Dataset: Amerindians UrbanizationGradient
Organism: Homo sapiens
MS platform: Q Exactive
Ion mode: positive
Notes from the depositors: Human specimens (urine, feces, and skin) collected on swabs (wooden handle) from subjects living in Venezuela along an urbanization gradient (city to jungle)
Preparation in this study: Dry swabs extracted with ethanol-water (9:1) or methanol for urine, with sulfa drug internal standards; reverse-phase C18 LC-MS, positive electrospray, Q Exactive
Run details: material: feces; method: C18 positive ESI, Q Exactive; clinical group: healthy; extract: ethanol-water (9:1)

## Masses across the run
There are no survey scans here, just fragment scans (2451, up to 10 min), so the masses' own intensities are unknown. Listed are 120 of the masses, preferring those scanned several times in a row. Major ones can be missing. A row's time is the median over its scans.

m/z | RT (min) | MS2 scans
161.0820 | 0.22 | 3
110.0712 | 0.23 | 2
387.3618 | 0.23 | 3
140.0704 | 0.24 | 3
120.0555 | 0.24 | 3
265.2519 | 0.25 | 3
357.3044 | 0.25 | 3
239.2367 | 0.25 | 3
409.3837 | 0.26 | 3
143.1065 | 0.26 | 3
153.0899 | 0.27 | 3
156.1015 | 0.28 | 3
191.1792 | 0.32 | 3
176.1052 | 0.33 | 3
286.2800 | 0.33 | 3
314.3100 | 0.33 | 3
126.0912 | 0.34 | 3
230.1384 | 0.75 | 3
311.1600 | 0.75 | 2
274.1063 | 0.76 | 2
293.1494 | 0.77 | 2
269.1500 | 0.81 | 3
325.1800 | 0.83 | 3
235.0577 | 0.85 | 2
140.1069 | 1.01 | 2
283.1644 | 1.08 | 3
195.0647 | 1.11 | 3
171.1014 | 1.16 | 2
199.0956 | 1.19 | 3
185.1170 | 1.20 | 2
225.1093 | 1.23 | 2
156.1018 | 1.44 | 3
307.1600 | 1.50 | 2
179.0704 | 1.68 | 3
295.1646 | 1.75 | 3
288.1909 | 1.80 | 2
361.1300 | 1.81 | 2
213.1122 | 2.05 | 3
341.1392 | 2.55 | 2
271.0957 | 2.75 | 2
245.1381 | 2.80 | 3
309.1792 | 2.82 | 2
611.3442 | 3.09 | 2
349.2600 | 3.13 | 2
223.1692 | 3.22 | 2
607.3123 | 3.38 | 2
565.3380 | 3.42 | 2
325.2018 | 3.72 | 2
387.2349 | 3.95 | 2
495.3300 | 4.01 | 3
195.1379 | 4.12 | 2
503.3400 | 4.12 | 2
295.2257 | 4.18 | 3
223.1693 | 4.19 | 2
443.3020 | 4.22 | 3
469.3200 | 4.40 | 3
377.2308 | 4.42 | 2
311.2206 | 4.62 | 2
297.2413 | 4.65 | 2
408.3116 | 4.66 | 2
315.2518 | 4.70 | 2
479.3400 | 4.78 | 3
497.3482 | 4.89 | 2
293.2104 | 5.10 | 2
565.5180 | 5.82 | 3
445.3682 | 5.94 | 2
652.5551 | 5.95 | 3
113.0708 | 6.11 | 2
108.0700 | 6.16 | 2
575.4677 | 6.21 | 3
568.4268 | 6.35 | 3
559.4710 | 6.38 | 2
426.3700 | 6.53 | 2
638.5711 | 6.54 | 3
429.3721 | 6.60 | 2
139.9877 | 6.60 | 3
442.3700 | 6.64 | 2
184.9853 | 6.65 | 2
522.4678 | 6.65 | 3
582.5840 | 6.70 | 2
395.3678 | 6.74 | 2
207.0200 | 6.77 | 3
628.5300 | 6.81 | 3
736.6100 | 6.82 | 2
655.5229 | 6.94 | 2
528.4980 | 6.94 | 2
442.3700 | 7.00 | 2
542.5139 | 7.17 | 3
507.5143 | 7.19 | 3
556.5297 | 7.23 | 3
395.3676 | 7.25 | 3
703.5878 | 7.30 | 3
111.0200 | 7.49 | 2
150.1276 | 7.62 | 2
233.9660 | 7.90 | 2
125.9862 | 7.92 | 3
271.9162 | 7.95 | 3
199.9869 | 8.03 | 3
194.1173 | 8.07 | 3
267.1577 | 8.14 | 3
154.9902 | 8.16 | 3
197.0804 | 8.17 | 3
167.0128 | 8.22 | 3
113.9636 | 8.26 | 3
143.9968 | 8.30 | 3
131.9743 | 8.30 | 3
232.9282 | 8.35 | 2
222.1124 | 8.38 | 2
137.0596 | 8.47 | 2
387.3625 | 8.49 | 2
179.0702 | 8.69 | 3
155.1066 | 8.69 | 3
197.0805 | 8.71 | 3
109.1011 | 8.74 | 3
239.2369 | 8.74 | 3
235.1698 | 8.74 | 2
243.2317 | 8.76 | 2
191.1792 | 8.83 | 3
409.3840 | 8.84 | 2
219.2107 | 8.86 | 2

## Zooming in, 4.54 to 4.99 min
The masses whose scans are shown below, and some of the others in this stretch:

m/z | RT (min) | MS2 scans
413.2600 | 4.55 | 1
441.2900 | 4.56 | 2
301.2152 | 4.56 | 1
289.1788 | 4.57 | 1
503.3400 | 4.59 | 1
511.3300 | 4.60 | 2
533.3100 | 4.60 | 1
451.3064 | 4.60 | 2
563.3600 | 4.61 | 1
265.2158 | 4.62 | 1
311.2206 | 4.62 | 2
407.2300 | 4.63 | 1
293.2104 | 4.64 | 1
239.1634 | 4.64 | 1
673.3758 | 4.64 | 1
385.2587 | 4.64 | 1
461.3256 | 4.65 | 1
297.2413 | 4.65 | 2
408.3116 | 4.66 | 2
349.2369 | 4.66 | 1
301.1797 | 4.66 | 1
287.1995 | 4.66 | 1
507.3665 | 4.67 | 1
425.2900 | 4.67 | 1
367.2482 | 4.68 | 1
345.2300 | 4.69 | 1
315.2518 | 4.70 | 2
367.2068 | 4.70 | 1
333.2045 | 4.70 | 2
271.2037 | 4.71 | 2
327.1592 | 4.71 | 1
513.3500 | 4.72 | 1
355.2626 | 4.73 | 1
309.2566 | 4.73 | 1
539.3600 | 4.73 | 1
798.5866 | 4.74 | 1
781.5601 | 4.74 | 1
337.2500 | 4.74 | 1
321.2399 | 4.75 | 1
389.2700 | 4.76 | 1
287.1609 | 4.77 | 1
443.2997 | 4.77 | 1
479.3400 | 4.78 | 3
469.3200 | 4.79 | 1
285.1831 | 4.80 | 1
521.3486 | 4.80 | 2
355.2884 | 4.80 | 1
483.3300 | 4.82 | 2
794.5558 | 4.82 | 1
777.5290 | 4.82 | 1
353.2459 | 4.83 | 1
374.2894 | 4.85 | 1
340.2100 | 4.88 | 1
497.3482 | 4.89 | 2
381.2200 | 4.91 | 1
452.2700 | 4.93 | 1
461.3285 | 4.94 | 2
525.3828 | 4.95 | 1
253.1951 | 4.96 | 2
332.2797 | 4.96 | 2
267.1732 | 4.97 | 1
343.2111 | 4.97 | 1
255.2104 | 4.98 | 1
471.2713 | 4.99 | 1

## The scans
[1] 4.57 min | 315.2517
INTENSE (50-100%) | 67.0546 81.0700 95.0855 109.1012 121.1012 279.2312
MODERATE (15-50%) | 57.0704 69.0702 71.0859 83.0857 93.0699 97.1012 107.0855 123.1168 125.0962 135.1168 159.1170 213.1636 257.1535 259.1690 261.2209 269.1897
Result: The ion is C18H35O4+. Estimated probability 1.00.
Assigned peaks: 279.2312: C18H31O2+ | 261.2209: C18H29O+ | 213.1636: C16H21+ | 159.1170: C12H15+ | 125.0962: C8H13O+ | 123.1168: C9H15+ | 109.1012: C8H13+ | 107.0855: C8H11+ | 97.1012: C7H13+ | 95.0855: C7H11+ | 93.0699: C7H9+ | 83.0857: C6H11+ | 81.0700: C6H9+ | 71.0859: C5H11+ | 69.0702: C5H9+ | 67.0546: C5H7+ | 57.0704: C4H9+

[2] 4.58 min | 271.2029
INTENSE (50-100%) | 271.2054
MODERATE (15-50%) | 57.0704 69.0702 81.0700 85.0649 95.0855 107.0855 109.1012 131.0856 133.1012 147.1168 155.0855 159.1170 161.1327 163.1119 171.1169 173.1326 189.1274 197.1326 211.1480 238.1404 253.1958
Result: The ion is C19H27O+. Estimated probability 1.00.
Assigned peaks: 271.2054: precursor | 253.1958: C19H25+ | 211.1480: C16H19+ | 197.1326: C15H17+ | 189.1274: C13H17O+ | 173.1326: C13H17+ | 171.1169: C13H15+ | 163.1119: C11H15O+ | 161.1327: C12H17+ | 159.1170: C12H15+ | 155.0855: C12H11+ | 147.1168: C11H15+ | 131.0856: C10H11+ | 109.1012: C8H13+ | 107.0855: C8H11+ | 95.0855: C7H11+ | 85.0649: C5H9O+ | 81.0700: C6H9+ | 69.0702: C5H9+ | 57.0704: C4H9+

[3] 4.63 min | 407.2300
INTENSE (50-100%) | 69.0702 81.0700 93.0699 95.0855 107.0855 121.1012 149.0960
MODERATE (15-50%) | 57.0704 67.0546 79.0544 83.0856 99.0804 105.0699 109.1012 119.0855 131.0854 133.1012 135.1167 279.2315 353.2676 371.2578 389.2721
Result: Small ions: 131.0854 C10H11+, 119.0855 C9H11+, 109.1012 C8H13+, 107.0855 C8H11+, 105.0699 C8H9+, 95.0855 C7H11+, 93.0699 C7H9+, 83.0856 C6H11+, 81.0700 C6H9+, 79.0544 C6H7+, 69.0702 C5H9+, 67.0546 C5H7+, 57.0704 C4H9+. No formula scored well. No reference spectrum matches.

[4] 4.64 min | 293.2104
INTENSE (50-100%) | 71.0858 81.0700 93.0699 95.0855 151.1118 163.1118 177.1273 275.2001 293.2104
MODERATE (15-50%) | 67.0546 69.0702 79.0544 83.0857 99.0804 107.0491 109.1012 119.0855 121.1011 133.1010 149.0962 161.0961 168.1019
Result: The ion is C18H29O3+. Estimated probability 1.00. Class: Fatty Acyls.
Assigned peaks: 293.2104: precursor | 275.2001: C18H27O2+ | 177.1273: C12H17O+ | 163.1118: C11H15O+ | 161.0961: C11H13O+ | 151.1118: C10H15O+ | 149.0962: C10H13O+ | 119.0855: C9H11+ | 109.1012: C8H13+ | 107.0491: C7H7O+ | 99.0804: C6H11O+ | 95.0855: C7H11+ | 93.0699: C7H9+ | 83.0857: C6H11+ | 81.0700: C6H9+ | 79.0544: C6H7+ | 71.0858: C5H11+ | 69.0702: C5H9+ | 67.0546: C5H7+

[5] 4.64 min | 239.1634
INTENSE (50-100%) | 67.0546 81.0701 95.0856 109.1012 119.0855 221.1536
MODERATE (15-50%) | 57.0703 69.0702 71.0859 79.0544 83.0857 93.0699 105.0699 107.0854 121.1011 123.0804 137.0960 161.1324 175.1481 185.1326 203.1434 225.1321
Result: The ion is C14H23O3+. Estimated probability 1.00.
Assigned peaks: 221.1536: C14H21O2+ | 203.1434: C14H19O+ | 185.1326: C14H17+ | 175.1481: C13H19+ | 161.1324: C12H17+ | 137.0960: C9H13O+ | 123.0804: C8H11O+ | 119.0855: C9H11+ | 109.1012: C8H13+ | 107.0854: C8H11+ | 105.0699: C8H9+ | 95.0856: C7H11+ | 93.0699: C7H9+ | 83.0857: C6H11+ | 81.0701: C6H9+ | 79.0544: C6H7+ | 71.0859: C5H11+ | 69.0702: C5H9+ | 67.0546: C5H7+ | 57.0703: C4H9+

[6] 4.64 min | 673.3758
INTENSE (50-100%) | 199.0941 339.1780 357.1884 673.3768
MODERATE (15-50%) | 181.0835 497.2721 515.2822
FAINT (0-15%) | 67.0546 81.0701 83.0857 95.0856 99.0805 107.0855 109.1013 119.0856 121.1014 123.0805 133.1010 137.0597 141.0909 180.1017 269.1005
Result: Tentative composition C32H58NaO13+. Estimated probability 0.59.
Assigned peaks: 673.3768: precursor | 497.2721: C24H42NaO9+ | 357.1884: C16H30NaO7+ | 199.0941: C8H16NaO4+ | 181.0835: C8H14NaO3+ | 141.0909: C8H13O2+ | 137.0597: C8H9O2+ | 123.0805: C8H11O+ | 119.0856: C9H11+ | 109.1013: C8H13+ | 107.0855: C8H11+ | 99.0805: C6H11O+ | 95.0856: C7H11+ | 83.0857: C6H11+ | 81.0701: C6H9+ | 67.0546: C5H7+
Structure candidates for C32H58O13 [M+Na]+, most likely first: 0.34 CCCCCCCCCC(=O)OCC1OC(OC2OC(COC(=O)CCCCCCCCC)C(O)C(O)C2O)C(O)C(O)C1O | 0.05 CCCCCCCCCC(=O)OCC1OC(OC2(CO)OC(CO)C(O)C2OC(=O)CCCCCCCCC)C(O)C(O)C1O | 0.05 CCCCCCCCCC(=O)OCC1OC(OC2(CO)OC(COC(=O)CCCCCCCCC)C(O)C2O)C(O)C(O)C1O | 0.56 other

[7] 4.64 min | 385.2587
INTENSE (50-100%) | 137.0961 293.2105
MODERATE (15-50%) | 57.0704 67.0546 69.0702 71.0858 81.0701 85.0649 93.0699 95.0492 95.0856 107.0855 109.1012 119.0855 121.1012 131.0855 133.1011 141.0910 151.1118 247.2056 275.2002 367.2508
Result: Tentative composition C21H37O6+. Estimated probability 0.70.
Assigned peaks: 293.2105: C18H29O3+ | 275.2002: C18H27O2+ | 247.2056: C17H27O+ | 151.1118: C10H15O+ | 141.0910: C8H13O2+ | 137.0961: C9H13O+ | 131.0855: C10H11+ | 119.0855: C9H11+ | 109.1012: C8H13+ | 107.0855: C8H11+ | 95.0856: C7H11+ | 95.0492: C6H7O+ | 93.0699: C7H9+ | 85.0649: C5H9O+ | 81.0701: C6H9+ | 71.0858: C5H11+ | 69.0702: C5H9+ | 67.0546: C5H7+ | 57.0704: C4H9+

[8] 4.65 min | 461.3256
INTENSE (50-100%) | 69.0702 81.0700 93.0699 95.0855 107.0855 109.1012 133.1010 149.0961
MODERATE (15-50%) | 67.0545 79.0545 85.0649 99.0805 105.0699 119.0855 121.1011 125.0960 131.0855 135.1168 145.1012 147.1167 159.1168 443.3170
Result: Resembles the [M+H-H2O]+ spectrum of alisol A 24-acetate (CC(=O)OC(C(O)CC(C)C1=C2CC(O)C3C4(C)CCC(=O)C(C)(C)C4CCC3(C)C2(C)CC1)C(C)(C)O, m/z 515.3731); the precursor differs by -C4H6. Ion formula C28H45O5+. The formula is firmer than the structure.
Assigned peaks: 159.1168: C12H15+ | 149.0961: C10H13O+ | 147.1167: C11H15+ | 145.1012: C11H13+ | 131.0855: C10H11+ | 125.0960: C8H13O+ | 119.0855: C9H11+ | 109.1012: C8H13+ | 107.0855: C8H11+ | 105.0699: C8H9+ | 95.0855: C7H11+ | 93.0699: C7H9+ | 81.0700: C6H9+ | 79.0545: C6H7+ | 69.0702: C5H9+ | 67.0545: C5H7+

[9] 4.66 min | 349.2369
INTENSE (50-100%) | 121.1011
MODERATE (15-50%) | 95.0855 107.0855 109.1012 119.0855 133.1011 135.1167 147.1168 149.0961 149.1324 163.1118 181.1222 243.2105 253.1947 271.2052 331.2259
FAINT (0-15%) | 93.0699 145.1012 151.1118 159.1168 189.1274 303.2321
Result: The ion is C21H33O4+. Estimated probability 1.00. Class: Prenol lipids.
Assigned peaks: 331.2259: C21H31O3+ | 303.2321: C20H31O2+ | 271.2052: C19H27O+ | 253.1947: C19H25+ | 243.2105: C18H27+ | 189.1274: C13H17O+ | 181.1222: C11H17O2+ | 163.1118: C11H15O+ | 159.1168: C12H15+ | 151.1118: C10H15O+ | 149.1324: C11H17+ | 149.0961: C10H13O+ | 147.1168: C11H15+ | 145.1012: C11H13+ | 119.0855: C9H11+ | 109.1012: C8H13+ | 107.0855: C8H11+ | 95.0855: C7H11+ | 93.0699: C7H9+

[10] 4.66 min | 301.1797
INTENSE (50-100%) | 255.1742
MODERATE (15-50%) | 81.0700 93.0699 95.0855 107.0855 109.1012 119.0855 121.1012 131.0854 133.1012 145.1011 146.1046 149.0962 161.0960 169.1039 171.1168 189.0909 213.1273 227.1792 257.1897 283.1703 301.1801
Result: The ion is C19H25O3+. Estimated probability 1.00.
Assigned peaks: 301.1801: precursor | 283.1703: C19H23O2+ | 257.1897: C18H25O+ | 255.1742: C18H23O+ | 227.1792: C17H23+ | 213.1273: C15H17O+ | 189.0909: C12H13O2+ | 171.1168: C13H15+ | 161.0960: C11H13O+ | 149.0962: C10H13O+ | 145.1011: C11H13+ | 131.0854: C10H11+ | 119.0855: C9H11+ | 109.1012: C8H13+ | 107.0855: C8H11+ | 95.0855: C7H11+ | 93.0699: C7H9+ | 81.0700: C6H9+

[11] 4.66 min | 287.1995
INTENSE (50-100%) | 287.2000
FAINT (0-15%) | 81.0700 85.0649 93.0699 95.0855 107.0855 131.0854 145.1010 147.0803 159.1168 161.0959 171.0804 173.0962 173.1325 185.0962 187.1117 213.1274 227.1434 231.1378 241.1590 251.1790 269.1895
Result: The ion is C19H27O2+. Estimated probability 1.00.
Assigned peaks: 287.2000: precursor | 269.1895: C19H25O+ | 251.1790: C19H23+ | 241.1590: C17H21O+ | 231.1378: C15H19O2+ | 227.1434: C16H19O+ | 213.1274: C15H17O+ | 187.1117: C13H15O+ | 185.0962: C13H13O+ | 173.1325: C13H17+ | 173.0962: C12H13O+ | 171.0804: C12H11O+ | 161.0959: C11H13O+ | 159.1168: C12H15+ | 147.0803: C10H11O+ | 145.1010: C11H13+ | 131.0854: C10H11+ | 107.0855: C8H11+ | 95.0855: C7H11+ | 93.0699: C7H9+ | 85.0649: C5H9O+ | 81.0700: C6H9+

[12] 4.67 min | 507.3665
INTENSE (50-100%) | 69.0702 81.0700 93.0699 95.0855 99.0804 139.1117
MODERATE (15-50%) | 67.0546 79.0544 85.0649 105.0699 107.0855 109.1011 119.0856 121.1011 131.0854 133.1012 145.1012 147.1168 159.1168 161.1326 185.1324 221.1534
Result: The ion is C30H51O6+. Estimated probability 1.00.
Assigned peaks: 221.1534: C14H21O2+ | 185.1324: C14H17+ | 161.1326: C12H17+ | 159.1168: C12H15+ | 147.1168: C11H15+ | 145.1012: C11H13+ | 139.1117: C9H15O+ | 131.0854: C10H11+ | 119.0856: C9H11+ | 109.1011: C8H13+ | 107.0855: C8H11+ | 105.0699: C8H9+ | 99.0804: C6H11O+ | 95.0855: C7H11+ | 93.0699: C7H9+ | 85.0649: C5H9O+ | 81.0700: C6H9+ | 79.0544: C6H7+ | 69.0702: C5H9+ | 67.0546: C5H7+

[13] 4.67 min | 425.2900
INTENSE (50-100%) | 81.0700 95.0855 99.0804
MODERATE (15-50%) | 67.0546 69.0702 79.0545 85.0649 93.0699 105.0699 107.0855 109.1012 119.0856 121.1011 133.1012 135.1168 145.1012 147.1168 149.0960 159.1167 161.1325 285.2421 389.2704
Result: Likely formula C24H40O6 ([M+H]+, ion C24H41O6+). Estimated probability 0.76.
Assigned peaks: 389.2704: C24H37O4+ | 285.2421: C17H33O3+ | 161.1325: C12H17+ | 159.1167: C12H15+ | 149.0960: C10H13O+ | 147.1168: C11H15+ | 145.1012: C11H13+ | 119.0856: C9H11+ | 109.1012: C8H13+ | 107.0855: C8H11+ | 105.0699: C8H9+ | 99.0804: C6H11O+ | 95.0855: C7H11+ | 93.0699: C7H9+ | 85.0649: C5H9O+ | 81.0700: C6H9+ | 79.0545: C6H7+ | 69.0702: C5H9+ | 67.0546: C5H7+
Structure candidates for C24H40O6 [M+H]+, most likely first: 0.23 muqubilone, CC(=O)CCCC(C)(C)C(=O)CCC(C)=CCCC1(C)CCC(C(C)C(=O)O)OO1 | 0.04 CCC1C(CCCCCCC2(C)CC(C)(CC(=O)O)OO2)C2C(O)C(O)C=C(C)C12 | 0.73 other

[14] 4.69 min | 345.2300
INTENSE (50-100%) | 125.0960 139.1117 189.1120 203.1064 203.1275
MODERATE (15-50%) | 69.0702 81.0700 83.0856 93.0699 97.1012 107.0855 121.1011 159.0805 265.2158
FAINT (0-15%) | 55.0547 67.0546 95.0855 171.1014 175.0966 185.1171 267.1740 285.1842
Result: Small ions: 107.0855 C8H11+, 97.1012 C7H13+, 95.0855 C7H11+, 93.0699 C7H9+, 83.0856 C6H11+, 81.0700 C6H9+, 69.0702 C5H9+, 67.0546 C5H7+, 55.0547 C4H7+. No formula scored well. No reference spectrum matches.

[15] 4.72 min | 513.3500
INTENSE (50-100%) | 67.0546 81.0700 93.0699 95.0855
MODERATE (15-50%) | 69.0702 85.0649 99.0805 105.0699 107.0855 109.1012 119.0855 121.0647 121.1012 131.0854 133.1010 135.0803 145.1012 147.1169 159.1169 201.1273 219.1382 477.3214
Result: Small ions: 159.1169 C12H15+, 147.1169 C11H15+, 145.1012 C11H13+, 131.0854 C10H11+, 119.0855 C9H11+, 109.1012 C8H13+, 107.0855 C8H11+, 105.0699 C8H9+, 95.0855 C7H11+, 93.0699 C7H9+, 81.0700 C6H9+, 69.0702 C5H9+, 67.0546 C5H7+. No formula scored well. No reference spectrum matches.

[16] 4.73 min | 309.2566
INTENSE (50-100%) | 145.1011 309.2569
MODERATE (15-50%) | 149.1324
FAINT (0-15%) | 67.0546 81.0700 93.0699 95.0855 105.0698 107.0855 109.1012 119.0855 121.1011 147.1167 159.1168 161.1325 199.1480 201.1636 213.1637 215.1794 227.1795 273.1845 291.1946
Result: The ion is C23H33+. Possibly formed in the source. Estimated probability 0.94.
Assigned peaks: 309.2569: precursor | 227.1795: C17H23+ | 215.1794: C16H23+ | 213.1637: C16H21+ | 201.1636: C15H21+ | 199.1480: C15H19+ | 161.1325: C12H17+ | 159.1168: C12H15+ | 149.1324: C11H17+ | 147.1167: C11H15+ | 145.1011: C11H13+ | 119.0855: C9H11+ | 109.1012: C8H13+ | 107.0855: C8H11+ | 105.0698: C8H9+ | 95.0855: C7H11+ | 93.0699: C7H9+ | 81.0700: C6H9+ | 67.0546: C5H7+

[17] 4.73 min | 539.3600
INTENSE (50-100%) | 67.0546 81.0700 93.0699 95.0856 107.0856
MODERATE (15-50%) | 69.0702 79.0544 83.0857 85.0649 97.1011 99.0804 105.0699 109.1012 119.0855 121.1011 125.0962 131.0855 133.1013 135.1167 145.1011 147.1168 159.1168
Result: The ion is C30H51O8+. Another ion of the same compound would help confirm this. Estimated probability 0.92.
Assigned peaks: 159.1168: C12H15+ | 147.1168: C11H15+ | 145.1011: C11H13+ | 131.0855: C10H11+ | 125.0962: C8H13O+ | 119.0855: C9H11+ | 109.1012: C8H13+ | 107.0856: C8H11+ | 105.0699: C8H9+ | 99.0804: C6H11O+ | 97.1011: C7H13+ | 95.0856: C7H11+ | 93.0699: C7H9+ | 85.0649: C5H9O+ | 83.0857: C6H11+ | 81.0700: C6H9+ | 79.0544: C6H7+ | 69.0702: C5H9+ | 67.0546: C5H7+

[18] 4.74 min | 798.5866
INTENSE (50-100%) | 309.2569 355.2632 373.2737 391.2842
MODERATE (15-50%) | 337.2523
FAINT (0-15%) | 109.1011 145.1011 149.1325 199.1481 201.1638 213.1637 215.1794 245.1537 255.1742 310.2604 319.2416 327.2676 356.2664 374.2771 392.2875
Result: Likely 12-Ketolithocholic acid, CC(CCC(=O)O)C1CCC2C3CCC4CC(O)CCC4(C)C3CC(=O)C12C or a close isomer (C24H38O4, [2M+NH4]+). Estimated probability 0.78. Class: Steroids and steroid derivatives. Another ion of the same compound would help confirm this.
Assigned peaks: 391.2842: C24H39O4+ | 373.2737: C24H37O3+ | 355.2632: C24H35O2+ | 337.2523: C24H33O+ | 319.2416: C24H31+ | 309.2569: C23H33+ | 215.1794: C16H23+ | 149.1325: C11H17+ | 145.1011: C11H13+

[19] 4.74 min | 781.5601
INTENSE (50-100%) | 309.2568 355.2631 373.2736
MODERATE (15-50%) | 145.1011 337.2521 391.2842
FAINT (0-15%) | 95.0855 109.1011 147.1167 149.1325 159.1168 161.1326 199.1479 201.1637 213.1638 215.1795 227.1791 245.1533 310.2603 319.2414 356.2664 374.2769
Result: Elutes with scan 18, and the two masses fit one molecule, C24H38O4, as [2M+NH4]+ there and [2M+H]+ here. The ion is then C48H77O8+.
Assigned peaks: 391.2842: C24H39O4+ | 373.2736: C24H37O3+ | 355.2631: C24H35O2+ | 337.2521: C24H33O+ | 319.2414: C24H31+ | 309.2568: C23H33+ | 245.1533: C16H21O2+ | 227.1791: C17H23+ | 215.1795: C16H23+ | 213.1638: C16H21+ | 201.1637: C15H21+ | 199.1479: C15H19+ | 161.1326: C12H17+ | 159.1168: C12H15+ | 149.1325: C11H17+ | 147.1167: C11H15+ | 145.1011: C11H13+ | 109.1011: C8H13+ | 95.0855: C7H11+

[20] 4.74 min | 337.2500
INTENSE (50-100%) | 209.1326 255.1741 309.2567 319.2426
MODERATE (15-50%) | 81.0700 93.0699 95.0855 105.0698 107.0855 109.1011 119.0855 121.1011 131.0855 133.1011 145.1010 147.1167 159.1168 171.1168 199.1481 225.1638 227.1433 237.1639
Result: Mass differences fit CO to 309.2567. Candidate ion formulas, none certain: C24H33O+, score 0.79. Under C24H33O+: fragments: 319.2426 C24H31+, 309.2567 C23H33+, 255.1741 C18H23O+, 237.1639 C18H21+, 227.1433 C16H19O+, 225.1638 C17H21+, 209.1326 C16H17+, 199.1481 C15H19+, 171.1168 C13H15+, 159.1168 C12H15+, 147.1167 C11H15+, 145.1010 C11H13+, 131.0855 C10H11+, 119.0855 C9H11+, 109.1011 C8H13+, 107.0855 C8H11+, 105.0698 C8H9+, 95.0855 C7H11+, 93.0699 C7H9+, 81.0700 C6H9+. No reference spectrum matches.

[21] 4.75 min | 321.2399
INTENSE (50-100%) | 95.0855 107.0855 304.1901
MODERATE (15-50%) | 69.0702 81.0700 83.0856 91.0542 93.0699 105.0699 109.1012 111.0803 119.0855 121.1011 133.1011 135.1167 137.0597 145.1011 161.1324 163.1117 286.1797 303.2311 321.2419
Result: The ion is C20H33O3+. Estimated probability 1.00.
Assigned peaks: 321.2419: precursor | 303.2311: C20H31O2+ | 163.1117: C11H15O+ | 161.1324: C12H17+ | 145.1011: C11H13+ | 137.0597: C8H9O2+ | 119.0855: C9H11+ | 111.0803: C7H11O+ | 109.1012: C8H13+ | 107.0855: C8H11+ | 105.0699: C8H9+ | 95.0855: C7H11+ | 93.0699: C7H9+ | 91.0542: C7H7+ | 83.0856: C6H11+ | 81.0700: C6H9+ | 69.0702: C5H9+

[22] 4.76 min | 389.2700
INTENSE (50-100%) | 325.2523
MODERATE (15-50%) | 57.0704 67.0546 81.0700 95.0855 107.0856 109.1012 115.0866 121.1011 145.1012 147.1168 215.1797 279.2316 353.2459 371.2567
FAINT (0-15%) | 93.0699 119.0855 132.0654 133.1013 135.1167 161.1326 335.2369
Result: The ion is C24H37O4+. Estimated probability 1.00. Class: Steroids and steroid derivatives.
Assigned peaks: 371.2567: C24H35O3+ | 353.2459: C24H33O2+ | 335.2369: C24H31O+ | 325.2523: C23H33O+ | 279.2316: C18H31O2+ | 215.1797: C16H23+ | 161.1326: C12H17+ | 147.1168: C11H15+ | 145.1012: C11H13+ | 119.0855: C9H11+ | 109.1012: C8H13+ | 107.0856: C8H11+ | 95.0855: C7H11+ | 93.0699: C7H9+ | 81.0700: C6H9+ | 67.0546: C5H7+ | 57.0704: C4H9+

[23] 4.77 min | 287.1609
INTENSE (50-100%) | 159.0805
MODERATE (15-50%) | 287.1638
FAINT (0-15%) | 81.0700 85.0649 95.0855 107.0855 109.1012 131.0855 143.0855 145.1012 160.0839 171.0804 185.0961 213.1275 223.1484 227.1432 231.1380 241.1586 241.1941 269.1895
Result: Tentative composition C18H23O3+. Estimated probability 0.80.
Assigned peaks: 287.1638: precursor | 241.1586: C17H21O+ | 185.0961: C13H13O+ | 171.0804: C12H11O+ | 159.0805: C11H11O+ | 145.1012: C11H13+ | 85.0649: C5H9O+

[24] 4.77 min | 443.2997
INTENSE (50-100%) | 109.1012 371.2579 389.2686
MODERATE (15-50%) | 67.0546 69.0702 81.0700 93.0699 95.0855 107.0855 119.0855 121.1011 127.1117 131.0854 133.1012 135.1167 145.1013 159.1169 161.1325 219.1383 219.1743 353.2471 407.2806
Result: Level 4: C24H42O7 | [M+H]+.
Assigned peaks: 407.2806: C24H39O5+ | 389.2686: C24H37O4+ | 371.2579: C24H35O3+ | 353.2471: C24H33O2+ | 219.1743: C15H23O+ | 219.1383: C14H19O2+ | 161.1325: C12H17+ | 159.1169: C12H15+ | 145.1013: C11H13+ | 131.0854: C10H11+ | 127.1117: C8H15O+ | 119.0855: C9H11+ | 109.1012: C8H13+ | 107.0855: C8H11+ | 95.0855: C7H11+ | 93.0699: C7H9+ | 81.0700: C6H9+ | 69.0702: C5H9+ | 67.0546: C5H7+

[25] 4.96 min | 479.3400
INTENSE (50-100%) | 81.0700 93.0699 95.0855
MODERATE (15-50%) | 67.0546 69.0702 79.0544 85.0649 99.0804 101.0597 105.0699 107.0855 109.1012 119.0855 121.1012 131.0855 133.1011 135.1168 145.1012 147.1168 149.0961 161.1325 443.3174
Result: The ion is C28H47O6+. Another ion of the same compound would help confirm this. Estimated probability 0.95.
Assigned peaks: 443.3174: C28H43O4+ | 161.1325: C12H17+ | 149.0961: C10H13O+ | 147.1168: C11H15+ | 145.1012: C11H13+ | 131.0855: C10H11+ | 119.0855: C9H11+ | 109.1012: C8H13+ | 107.0855: C8H11+ | 105.0699: C8H9+ | 101.0597: C5H9O2+ | 99.0804: C6H11O+ | 95.0855: C7H11+ | 93.0699: C7H9+ | 85.0649: C5H9O+ | 81.0700: C6H9+ | 79.0544: C6H7+ | 69.0702: C5H9+ | 67.0546: C5H7+

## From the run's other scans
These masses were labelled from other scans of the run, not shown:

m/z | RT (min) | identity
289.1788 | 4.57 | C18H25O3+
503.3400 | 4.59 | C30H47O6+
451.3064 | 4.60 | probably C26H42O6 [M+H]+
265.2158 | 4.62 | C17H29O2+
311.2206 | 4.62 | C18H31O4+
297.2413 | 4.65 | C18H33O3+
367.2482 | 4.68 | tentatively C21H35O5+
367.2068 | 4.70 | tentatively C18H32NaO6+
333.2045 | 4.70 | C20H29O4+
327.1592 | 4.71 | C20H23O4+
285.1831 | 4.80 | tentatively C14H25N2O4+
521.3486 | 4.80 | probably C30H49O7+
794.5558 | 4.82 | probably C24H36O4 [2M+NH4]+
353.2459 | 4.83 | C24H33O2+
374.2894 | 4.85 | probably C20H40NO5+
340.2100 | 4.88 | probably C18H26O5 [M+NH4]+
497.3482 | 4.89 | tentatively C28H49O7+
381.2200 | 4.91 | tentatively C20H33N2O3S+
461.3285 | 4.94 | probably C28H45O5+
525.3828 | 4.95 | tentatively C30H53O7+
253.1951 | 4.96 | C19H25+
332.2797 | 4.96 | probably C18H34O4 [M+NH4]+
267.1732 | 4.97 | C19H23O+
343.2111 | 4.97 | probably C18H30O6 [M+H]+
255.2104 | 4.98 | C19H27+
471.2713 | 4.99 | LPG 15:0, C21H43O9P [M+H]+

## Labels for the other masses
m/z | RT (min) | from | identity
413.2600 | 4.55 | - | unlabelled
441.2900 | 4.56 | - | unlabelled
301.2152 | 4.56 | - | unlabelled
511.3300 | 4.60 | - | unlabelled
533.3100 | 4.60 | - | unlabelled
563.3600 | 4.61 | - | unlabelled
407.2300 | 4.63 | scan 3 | unlabelled
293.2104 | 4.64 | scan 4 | C18H29O3+
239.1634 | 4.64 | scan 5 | C14H23O3+
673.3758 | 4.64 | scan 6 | tentatively C32H58NaO13+
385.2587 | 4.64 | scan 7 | tentatively C21H37O6+
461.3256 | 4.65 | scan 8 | C28H45O5+
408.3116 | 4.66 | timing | probably [M+NH4]+ of the molecule that gives 798.5866 (likely 12-Ketolithocholic acid or an isomer)
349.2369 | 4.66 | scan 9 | C21H33O4+
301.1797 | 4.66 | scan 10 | C19H25O3+
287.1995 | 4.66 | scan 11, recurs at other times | C19H27O2+ (perhaps background, or a peak's tail)
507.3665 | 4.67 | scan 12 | C30H51O6+
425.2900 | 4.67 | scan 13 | probably C24H40O6 [M+H]+
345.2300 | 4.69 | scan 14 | unlabelled
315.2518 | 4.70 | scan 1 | C18H35O4+
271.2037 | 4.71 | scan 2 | C19H27O+
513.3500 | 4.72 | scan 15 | unlabelled
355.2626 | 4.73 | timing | probably [M+H-2H2O]+ of the molecule that gives 798.5866 (likely 12-Ketolithocholic acid or an isomer)
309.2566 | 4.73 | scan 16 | probably C23H33+
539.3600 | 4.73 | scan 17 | probably C30H51O8+
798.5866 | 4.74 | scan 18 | likely 12-Ketolithocholic acid or an isomer, C24H38O4 [2M+NH4]+
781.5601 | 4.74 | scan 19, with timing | probably [2M+H]+ of the molecule that gives 798.5866 (likely 12-Ketolithocholic acid or an isomer)
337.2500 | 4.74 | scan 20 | unlabelled
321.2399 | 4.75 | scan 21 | C20H33O3+
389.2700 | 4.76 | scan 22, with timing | probably [M+H]+ of the molecule that gives 794.5558 (C24H36O4)
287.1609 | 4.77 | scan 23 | tentatively C18H23O3+
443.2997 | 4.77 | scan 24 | probably C24H42O7 [M+H]+
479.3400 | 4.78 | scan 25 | probably C28H47O6+
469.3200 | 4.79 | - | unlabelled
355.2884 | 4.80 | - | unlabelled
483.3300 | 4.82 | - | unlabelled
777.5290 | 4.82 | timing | probably [2M+H]+ of the molecule that gives 794.5558 (C24H36O4)
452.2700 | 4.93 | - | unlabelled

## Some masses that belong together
- At 4.74 min, 4 masses probably come from one molecule, likely 12-Ketolithocholic acid or an isomer (C24H38O4): 798.5866 [2M+NH4]+, 408.3116 [M+NH4]+, 355.2626 [M+H-2H2O]+ and 781.5601 [2M+H]+.
- At 4.82 min, 3 masses probably come from one molecule, C24H36O4: 794.5558 [2M+NH4]+, 389.2700 [M+H]+ and 777.5290 [2M+H]+.